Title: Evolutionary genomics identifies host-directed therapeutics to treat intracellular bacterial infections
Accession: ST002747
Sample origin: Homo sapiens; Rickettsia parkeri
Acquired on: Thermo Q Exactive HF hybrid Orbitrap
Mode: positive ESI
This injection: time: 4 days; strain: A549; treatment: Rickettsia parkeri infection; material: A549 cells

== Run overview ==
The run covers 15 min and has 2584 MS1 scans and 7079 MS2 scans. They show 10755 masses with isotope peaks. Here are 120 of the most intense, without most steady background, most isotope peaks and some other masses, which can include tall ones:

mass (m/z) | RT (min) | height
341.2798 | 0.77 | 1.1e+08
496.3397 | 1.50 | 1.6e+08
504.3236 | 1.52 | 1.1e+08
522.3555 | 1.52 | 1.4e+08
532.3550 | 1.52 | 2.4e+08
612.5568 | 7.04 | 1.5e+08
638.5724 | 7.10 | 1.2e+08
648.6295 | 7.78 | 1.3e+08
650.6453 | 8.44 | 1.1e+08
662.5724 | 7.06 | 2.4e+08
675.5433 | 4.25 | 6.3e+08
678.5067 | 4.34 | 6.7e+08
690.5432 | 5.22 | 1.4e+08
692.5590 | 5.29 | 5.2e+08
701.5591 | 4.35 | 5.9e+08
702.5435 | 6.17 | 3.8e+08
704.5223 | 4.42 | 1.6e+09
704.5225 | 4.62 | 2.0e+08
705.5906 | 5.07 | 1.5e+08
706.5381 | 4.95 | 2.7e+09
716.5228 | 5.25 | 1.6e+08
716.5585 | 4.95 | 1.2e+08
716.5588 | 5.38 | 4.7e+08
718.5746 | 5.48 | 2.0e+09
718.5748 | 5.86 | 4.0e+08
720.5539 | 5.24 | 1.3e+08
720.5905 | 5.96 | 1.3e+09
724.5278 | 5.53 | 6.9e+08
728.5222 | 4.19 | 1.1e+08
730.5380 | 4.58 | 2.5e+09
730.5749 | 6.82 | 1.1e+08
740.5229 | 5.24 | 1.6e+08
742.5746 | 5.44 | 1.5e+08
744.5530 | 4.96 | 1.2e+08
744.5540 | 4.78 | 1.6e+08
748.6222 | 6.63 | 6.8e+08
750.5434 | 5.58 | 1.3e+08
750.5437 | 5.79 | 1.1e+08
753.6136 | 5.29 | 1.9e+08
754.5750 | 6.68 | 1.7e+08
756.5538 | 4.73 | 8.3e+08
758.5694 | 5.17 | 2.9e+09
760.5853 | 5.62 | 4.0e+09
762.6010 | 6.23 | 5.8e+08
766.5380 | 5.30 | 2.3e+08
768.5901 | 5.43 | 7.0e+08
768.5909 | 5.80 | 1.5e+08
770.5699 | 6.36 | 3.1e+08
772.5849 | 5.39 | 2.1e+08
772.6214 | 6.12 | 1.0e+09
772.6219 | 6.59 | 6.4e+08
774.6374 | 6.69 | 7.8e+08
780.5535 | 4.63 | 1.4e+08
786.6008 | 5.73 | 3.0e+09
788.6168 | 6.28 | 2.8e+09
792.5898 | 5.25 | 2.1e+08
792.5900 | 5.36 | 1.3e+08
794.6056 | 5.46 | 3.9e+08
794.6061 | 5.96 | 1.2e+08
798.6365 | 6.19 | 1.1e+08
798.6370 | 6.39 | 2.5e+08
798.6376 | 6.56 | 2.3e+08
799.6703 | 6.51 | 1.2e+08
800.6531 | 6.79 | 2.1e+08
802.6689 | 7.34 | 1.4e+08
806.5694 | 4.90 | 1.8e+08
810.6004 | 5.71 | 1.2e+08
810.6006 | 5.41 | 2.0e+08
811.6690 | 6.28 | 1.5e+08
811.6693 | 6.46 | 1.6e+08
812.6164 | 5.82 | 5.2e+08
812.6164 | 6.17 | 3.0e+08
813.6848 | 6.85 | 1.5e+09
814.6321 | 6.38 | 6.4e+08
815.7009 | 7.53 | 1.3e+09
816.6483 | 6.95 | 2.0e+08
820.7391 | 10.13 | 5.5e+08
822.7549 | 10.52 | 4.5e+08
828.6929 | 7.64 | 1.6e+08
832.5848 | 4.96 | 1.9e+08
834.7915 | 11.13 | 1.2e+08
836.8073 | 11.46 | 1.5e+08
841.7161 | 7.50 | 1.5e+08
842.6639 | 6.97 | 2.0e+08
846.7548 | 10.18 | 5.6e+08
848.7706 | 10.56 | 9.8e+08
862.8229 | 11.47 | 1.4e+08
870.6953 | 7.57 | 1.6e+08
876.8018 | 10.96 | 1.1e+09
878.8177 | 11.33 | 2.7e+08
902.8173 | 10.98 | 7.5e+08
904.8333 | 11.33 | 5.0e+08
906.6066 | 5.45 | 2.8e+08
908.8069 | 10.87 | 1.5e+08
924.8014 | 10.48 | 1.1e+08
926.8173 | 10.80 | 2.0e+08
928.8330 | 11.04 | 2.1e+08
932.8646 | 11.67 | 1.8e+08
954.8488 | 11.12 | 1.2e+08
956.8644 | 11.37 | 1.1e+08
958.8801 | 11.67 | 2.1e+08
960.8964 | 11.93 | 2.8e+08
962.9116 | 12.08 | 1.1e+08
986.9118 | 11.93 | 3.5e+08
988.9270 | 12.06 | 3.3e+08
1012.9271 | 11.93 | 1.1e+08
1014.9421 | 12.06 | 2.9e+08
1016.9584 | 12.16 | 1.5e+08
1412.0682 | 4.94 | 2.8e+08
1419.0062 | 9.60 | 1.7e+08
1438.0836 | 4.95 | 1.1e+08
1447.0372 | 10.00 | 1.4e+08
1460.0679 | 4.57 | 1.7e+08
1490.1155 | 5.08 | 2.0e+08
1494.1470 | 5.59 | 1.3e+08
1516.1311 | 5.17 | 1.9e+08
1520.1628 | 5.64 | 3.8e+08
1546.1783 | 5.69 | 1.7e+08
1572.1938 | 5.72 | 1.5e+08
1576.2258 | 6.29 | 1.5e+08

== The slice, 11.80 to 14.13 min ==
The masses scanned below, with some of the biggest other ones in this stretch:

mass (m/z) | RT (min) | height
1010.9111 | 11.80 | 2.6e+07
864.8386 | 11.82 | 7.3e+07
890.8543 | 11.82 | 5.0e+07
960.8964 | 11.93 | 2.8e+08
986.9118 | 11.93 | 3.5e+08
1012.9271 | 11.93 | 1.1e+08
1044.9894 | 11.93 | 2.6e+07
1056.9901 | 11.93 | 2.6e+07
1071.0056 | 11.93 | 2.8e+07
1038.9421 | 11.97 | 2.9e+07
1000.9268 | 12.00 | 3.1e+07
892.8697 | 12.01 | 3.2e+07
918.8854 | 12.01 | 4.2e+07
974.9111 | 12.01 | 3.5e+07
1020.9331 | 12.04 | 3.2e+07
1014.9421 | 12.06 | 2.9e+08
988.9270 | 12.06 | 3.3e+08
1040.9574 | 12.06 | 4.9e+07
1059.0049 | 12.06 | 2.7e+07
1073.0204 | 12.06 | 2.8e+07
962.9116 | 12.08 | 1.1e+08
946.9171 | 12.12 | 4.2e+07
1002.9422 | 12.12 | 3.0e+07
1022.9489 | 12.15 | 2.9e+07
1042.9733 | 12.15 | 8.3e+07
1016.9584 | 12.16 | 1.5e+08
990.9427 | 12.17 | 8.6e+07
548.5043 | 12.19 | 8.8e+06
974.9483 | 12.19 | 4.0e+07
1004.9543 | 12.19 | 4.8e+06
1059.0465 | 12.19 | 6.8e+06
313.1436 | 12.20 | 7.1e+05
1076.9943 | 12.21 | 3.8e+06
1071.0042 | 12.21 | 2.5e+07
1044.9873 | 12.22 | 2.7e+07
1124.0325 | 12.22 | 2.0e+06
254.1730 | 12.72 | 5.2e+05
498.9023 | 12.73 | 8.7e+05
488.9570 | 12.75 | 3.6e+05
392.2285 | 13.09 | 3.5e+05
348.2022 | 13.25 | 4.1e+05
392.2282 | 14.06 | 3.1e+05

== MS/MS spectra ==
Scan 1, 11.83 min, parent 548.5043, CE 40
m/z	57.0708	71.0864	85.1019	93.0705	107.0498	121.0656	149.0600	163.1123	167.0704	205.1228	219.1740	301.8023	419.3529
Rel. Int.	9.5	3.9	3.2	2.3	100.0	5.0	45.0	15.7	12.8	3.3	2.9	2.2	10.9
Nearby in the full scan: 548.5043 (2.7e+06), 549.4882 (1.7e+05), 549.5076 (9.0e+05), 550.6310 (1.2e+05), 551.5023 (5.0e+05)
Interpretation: [M+NH4]+ of C35H62O3; probably Irganox 1076, CCCCCCCCCCCCCCCCCCOC(=O)CCc1cc(C(C)(C)C)c(O)c(C(C)(C)C)c1 or a near isomer. Confidence 0.82. Likely class: Fatty Acyls.
Annotated peaks:
167.0704: C9H11O3+
163.1123: C11H15O+
149.0600: C9H9O2+
121.0656: C8H9O+
107.0498: C7H7O+
57.0708: C4H9+

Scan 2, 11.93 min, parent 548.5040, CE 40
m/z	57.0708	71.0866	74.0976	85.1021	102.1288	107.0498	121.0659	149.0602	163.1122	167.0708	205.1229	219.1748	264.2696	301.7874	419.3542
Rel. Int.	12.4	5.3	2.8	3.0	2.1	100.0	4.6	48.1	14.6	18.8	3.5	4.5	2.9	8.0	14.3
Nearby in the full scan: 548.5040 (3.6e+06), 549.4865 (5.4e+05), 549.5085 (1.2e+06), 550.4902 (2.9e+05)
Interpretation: [M+NH4]+ of C35H62O3; probably Irganox 1076, CCCCCCCCCCCCCCCCCCOC(=O)CCc1cc(C(C)(C)C)c(O)c(C(C)(C)C)c1 or a near isomer. Confidence 0.82. Likely class: Fatty Acyls.
Annotated peaks:
419.3542: C27H47O3+ (C8H19N lost)
219.1748: C15H23O+
167.0708: C9H11O3+
163.1122: C11H15O+
149.0602: C9H9O2+
121.0659: C8H9O+
107.0498: C7H7O+
71.0866: C5H11+
57.0708: C4H9+

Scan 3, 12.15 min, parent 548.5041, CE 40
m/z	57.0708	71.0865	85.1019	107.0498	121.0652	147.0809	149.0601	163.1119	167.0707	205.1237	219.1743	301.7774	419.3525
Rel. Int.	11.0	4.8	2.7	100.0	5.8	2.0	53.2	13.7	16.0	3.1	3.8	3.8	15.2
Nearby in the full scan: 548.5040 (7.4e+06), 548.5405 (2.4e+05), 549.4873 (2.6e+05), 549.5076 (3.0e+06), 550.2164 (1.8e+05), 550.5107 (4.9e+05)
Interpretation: [M+NH4]+ of C35H62O3; probably Irganox 1076, CCCCCCCCCCCCCCCCCCOC(=O)CCc1cc(C(C)(C)C)c(O)c(C(C)(C)C)c1 or a near isomer. Confidence 0.82. Likely class: Fatty Acyls.
Annotated peaks:
167.0707: C9H11O3+
163.1119: C11H15O+
149.0601: C9H9O2+
121.0652: C8H9O+
107.0498: C7H7O+
71.0865: C5H11+
57.0708: C4H9+

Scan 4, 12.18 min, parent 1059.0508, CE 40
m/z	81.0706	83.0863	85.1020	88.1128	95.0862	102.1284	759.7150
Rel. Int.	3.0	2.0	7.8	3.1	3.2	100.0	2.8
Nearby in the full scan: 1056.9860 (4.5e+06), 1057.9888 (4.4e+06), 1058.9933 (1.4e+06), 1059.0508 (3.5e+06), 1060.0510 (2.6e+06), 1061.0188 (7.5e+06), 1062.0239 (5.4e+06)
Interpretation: Low-mass fragments fit 102.1284 C6H16N+, 85.1020 C6H13+.

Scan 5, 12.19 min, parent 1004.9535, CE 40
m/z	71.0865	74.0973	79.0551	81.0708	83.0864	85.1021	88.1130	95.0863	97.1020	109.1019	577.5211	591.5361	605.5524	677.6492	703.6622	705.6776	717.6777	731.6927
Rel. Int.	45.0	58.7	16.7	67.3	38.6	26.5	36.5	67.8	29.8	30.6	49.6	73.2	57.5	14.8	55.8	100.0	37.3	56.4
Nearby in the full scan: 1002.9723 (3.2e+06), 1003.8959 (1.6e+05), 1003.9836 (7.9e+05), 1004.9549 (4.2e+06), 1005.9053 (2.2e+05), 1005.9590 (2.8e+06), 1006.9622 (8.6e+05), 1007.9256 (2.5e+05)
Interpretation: The ion is C64H126NO6+. Confidence 0.98. Likely class: Glycerolipids.
Annotated peaks:
703.6622: C46H87O4+
677.6492: C44H85O4+
605.5524: C39H73O4+
577.5211: C37H69O4+
109.1019: C8H13+
97.1020: C7H13+
95.0863: C7H11+
85.1021: C6H13+
83.0864: C6H11+
81.0708: C6H9+
79.0551: C6H7+
71.0865: C5H11+

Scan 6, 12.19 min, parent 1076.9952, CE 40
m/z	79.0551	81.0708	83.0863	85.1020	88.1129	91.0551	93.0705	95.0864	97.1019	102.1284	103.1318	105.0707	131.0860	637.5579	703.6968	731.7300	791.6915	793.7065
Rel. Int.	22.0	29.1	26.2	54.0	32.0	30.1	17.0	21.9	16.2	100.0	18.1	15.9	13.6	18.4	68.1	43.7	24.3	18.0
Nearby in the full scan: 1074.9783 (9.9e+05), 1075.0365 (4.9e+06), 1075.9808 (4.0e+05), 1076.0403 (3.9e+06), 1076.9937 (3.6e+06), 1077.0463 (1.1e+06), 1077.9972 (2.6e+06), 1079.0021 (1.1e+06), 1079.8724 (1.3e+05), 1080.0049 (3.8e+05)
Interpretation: Low-mass fragments fit 131.0860 C10H11+, 105.0707 C8H9+, 102.1284 C6H16N+, 97.1019 C7H13+, 95.0864 C7H11+, 93.0705 C7H9+, 91.0551 C7H7+, 88.1129 C5H14N+, 85.1020 C6H13+, 83.0863 C6H11+, 81.0708 C6H9+, 79.0551 C6H7+.

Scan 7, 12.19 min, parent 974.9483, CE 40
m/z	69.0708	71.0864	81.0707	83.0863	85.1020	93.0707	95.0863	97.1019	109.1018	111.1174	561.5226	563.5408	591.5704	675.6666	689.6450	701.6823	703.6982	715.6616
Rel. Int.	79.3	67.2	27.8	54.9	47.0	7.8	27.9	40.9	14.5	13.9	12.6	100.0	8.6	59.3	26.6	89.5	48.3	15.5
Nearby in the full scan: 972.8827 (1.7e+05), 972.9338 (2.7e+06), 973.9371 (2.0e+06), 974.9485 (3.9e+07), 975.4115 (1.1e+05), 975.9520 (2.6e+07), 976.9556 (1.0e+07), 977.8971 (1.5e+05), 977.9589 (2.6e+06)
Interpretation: Best ion formula, uncertain: C63H124NO5+. Confidence 0.84.
Annotated peaks:
111.1174: C8H15+
109.1018: C8H13+
97.1019: C7H13+
95.0863: C7H11+
93.0707: C7H9+
85.1020: C6H13+
83.0863: C6H11+
81.0707: C6H9+
71.0864: C5H11+
69.0708: C5H9+

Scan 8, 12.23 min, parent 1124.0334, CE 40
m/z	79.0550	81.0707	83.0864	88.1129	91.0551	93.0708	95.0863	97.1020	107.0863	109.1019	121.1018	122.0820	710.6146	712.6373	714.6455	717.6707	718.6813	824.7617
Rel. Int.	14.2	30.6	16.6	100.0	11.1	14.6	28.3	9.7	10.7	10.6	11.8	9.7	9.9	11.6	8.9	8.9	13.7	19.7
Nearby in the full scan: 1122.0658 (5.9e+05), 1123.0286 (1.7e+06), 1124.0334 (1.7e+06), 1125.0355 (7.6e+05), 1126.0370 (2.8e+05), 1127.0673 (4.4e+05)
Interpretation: Low-mass fragments fit 122.0820 C4H12NO3+, 121.1018 C9H13+, 109.1019 C8H13+, 107.0863 C8H11+, 97.1020 C7H13+, 95.0863 C7H11+, 93.0708 C7H9+, 91.0551 C7H7+, 88.1129 C5H14N+, 83.0864 C6H11+, 81.0707 C6H9+, 79.0550 C6H7+.

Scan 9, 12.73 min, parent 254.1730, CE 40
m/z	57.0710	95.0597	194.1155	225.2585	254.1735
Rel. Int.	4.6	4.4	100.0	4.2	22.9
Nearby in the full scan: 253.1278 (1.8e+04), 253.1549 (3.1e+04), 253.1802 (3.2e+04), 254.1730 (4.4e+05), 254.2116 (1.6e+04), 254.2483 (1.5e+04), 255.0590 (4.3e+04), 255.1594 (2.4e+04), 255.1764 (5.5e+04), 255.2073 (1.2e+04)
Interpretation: Best ion formula, uncertain: C12H25NNaO3+. This scan alone may not settle the call. Confidence 0.77.
Annotated peaks:
254.1735: C12H25NNaO3+ precursor
194.1155: C9H17NNaO2+ (C3H8O lost)
57.0710: C4H9+ (C8H16NNaO3 lost)

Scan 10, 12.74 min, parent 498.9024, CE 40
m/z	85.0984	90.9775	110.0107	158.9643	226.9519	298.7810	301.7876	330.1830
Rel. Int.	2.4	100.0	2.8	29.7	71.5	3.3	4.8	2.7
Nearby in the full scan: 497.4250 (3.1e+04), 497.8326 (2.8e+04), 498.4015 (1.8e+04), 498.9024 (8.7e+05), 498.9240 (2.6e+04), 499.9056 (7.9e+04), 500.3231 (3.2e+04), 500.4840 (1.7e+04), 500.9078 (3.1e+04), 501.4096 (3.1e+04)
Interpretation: Reads as salt cluster ion. Confidence 0.96.

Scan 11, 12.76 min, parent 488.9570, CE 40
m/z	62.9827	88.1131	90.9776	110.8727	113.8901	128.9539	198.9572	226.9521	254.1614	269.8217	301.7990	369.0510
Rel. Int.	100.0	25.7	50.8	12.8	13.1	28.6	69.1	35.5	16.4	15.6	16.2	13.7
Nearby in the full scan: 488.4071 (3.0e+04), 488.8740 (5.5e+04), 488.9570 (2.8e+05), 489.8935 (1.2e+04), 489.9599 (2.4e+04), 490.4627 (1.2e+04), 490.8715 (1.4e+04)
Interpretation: Reads as inorganic or metal-containing ion. Confidence 0.80.

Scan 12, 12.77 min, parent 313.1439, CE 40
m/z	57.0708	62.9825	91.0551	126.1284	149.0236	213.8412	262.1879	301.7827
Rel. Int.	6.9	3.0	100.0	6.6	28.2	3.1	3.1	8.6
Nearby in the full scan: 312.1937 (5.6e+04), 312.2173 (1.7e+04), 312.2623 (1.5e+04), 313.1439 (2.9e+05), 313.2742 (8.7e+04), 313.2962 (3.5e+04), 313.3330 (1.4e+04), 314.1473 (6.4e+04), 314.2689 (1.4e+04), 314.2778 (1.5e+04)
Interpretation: [M+H]+ of C19H20O4; probably Benzyl butyl phthalate, CCCCOC(=O)c1ccccc1C(=O)OCc1ccccc1 or a near isomer. Confidence 0.80. Likely class: Benzene and substituted derivatives.
Annotated peaks:
149.0236: C8H5O3+ (C11H16O lost)
91.0551: C7H7+
57.0708: C4H9+

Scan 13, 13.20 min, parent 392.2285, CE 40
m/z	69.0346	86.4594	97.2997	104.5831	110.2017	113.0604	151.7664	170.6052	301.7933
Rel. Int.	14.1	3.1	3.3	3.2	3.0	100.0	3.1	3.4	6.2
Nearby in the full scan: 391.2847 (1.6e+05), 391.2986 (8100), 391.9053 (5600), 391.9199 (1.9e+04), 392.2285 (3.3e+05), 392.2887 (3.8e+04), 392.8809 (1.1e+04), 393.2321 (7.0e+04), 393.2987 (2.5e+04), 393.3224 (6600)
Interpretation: Tentatively C=C(C)C(=O)OCCOCCOCCOCCOCCOC(=O)C(=C)C or a related isomer (C18H30O8, [M+NH4]+). Confidence 0.51.
Ranked candidates for C18H30O8 [M+NH4]+:
C=C(C)C(=O)OCCOCCOCCOCCOCCOC(=O)C(=C)C, p=0.30
C=C(C)C(=O)OC(C)OCCOCCOCCOC(C)OC(=O)C(=C)C, p=0.03
not listed, p=0.67
Annotated peaks:
113.0604: C6H9O2+
69.0346: C4H5O+

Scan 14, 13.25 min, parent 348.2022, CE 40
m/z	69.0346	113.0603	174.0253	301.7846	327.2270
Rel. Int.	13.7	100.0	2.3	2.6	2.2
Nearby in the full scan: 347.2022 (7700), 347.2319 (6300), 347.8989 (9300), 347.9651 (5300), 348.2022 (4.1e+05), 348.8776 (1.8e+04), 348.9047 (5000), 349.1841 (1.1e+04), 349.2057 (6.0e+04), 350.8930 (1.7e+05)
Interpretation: Tentatively Tetraethylene glycol dimethacrylate, C=C(C)C(=O)OCCOCCOCCOCCOC(=O)C(=C)C or a related isomer (C16H26O7, [M+NH4]+). Confidence 0.52.
Ranked candidates for C16H26O7 [M+NH4]+:
Tetraethylene glycol dimethacrylate, C=C(C)C(=O)OCCOCCOCCOCCOC(=O)C(=C)C, p=0.33
not listed, p=0.67
Annotated peaks:
113.0603: C6H9O2+
69.0346: C4H5O+

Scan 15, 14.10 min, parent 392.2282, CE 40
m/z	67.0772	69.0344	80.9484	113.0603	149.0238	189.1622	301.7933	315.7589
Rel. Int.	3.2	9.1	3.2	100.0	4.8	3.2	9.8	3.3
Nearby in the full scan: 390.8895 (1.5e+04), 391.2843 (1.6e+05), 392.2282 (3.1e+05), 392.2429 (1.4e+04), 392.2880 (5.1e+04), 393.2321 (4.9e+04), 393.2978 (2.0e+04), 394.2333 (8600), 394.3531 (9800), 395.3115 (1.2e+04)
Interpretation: Tentatively C=C(C)C(=O)OCCOCCOCCOCCOCCOC(=O)C(=C)C or a related isomer (C18H30O8, [M+NH4]+). Confidence 0.51.
Ranked candidates for C18H30O8 [M+NH4]+:
C=C(C)C(=O)OCCOCCOCCOCCOCCOC(=O)C(=C)C, p=0.30
C=C(C)C(=O)OC(C)OCCOCCOCCOC(C)OC(=O)C(=C)C, p=0.03
not listed, p=0.67
Annotated peaks:
149.0238: C8H5O3+
113.0603: C6H9O2+
69.0344: C4H5O+

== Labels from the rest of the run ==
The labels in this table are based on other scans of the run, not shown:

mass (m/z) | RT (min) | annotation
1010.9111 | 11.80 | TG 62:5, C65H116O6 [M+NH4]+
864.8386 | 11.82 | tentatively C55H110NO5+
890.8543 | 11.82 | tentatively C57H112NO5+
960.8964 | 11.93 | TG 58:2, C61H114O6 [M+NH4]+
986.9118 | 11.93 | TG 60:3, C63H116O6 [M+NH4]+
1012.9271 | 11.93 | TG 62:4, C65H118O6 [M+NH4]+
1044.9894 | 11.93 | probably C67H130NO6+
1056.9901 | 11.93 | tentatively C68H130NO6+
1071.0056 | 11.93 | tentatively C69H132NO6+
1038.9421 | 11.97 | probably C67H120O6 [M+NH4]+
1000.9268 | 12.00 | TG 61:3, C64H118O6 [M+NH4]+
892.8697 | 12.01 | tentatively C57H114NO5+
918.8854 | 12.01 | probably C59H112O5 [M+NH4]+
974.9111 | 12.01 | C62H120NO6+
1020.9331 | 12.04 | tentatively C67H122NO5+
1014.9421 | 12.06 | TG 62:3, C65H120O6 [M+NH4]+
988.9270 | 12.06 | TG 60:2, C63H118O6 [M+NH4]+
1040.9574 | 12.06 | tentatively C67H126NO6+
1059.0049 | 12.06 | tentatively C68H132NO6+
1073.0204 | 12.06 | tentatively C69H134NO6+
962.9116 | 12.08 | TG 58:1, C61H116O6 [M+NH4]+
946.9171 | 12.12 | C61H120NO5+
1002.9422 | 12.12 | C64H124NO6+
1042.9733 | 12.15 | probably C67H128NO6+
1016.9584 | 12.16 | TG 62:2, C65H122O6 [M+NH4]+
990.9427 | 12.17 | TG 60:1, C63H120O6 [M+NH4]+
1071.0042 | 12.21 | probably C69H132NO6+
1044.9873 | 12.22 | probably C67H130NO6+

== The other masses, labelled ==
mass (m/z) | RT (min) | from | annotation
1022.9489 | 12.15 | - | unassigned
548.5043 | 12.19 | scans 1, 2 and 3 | likely Irganox 1076 or an isomer, C35H62O3 [M+NH4]+, usually a lab contaminant
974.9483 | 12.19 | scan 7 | tentatively C63H124NO5+
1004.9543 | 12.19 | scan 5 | C64H126NO6+
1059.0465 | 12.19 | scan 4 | unassigned
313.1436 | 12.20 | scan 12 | likely Benzyl butyl phthalate or an isomer, C19H20O4 [M+H]+, usually a lab contaminant
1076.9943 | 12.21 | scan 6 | unassigned
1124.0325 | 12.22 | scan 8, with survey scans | probably an isotope peak of 1123.0284
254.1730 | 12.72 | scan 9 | tentatively C12H25NNaO3+
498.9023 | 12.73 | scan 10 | probably a salt cluster ion
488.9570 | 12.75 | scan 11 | probably an inorganic or metal-containing ion
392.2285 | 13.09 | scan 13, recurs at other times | tentatively C=C(C)C(=O)OCCOCCOCCOCCOCCOC(=O)C(=C)C or an isomer, C18H30O8 [M+NH4]+, usually a lab contaminant (perhaps background, or a peak's tail)
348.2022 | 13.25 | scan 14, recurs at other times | tentatively Tetraethylene glycol dimethacrylate or an isomer, C16H26O7 [M+NH4]+, usually a lab contaminant (perhaps background, or a peak's tail)
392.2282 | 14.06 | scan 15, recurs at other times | tentatively C=C(C)C(=O)OCCOCCOCCOCCOCCOC(=O)C(=C)C or an isomer, C18H30O8 [M+NH4]+, usually a lab contaminant (perhaps background, or a peak's tail)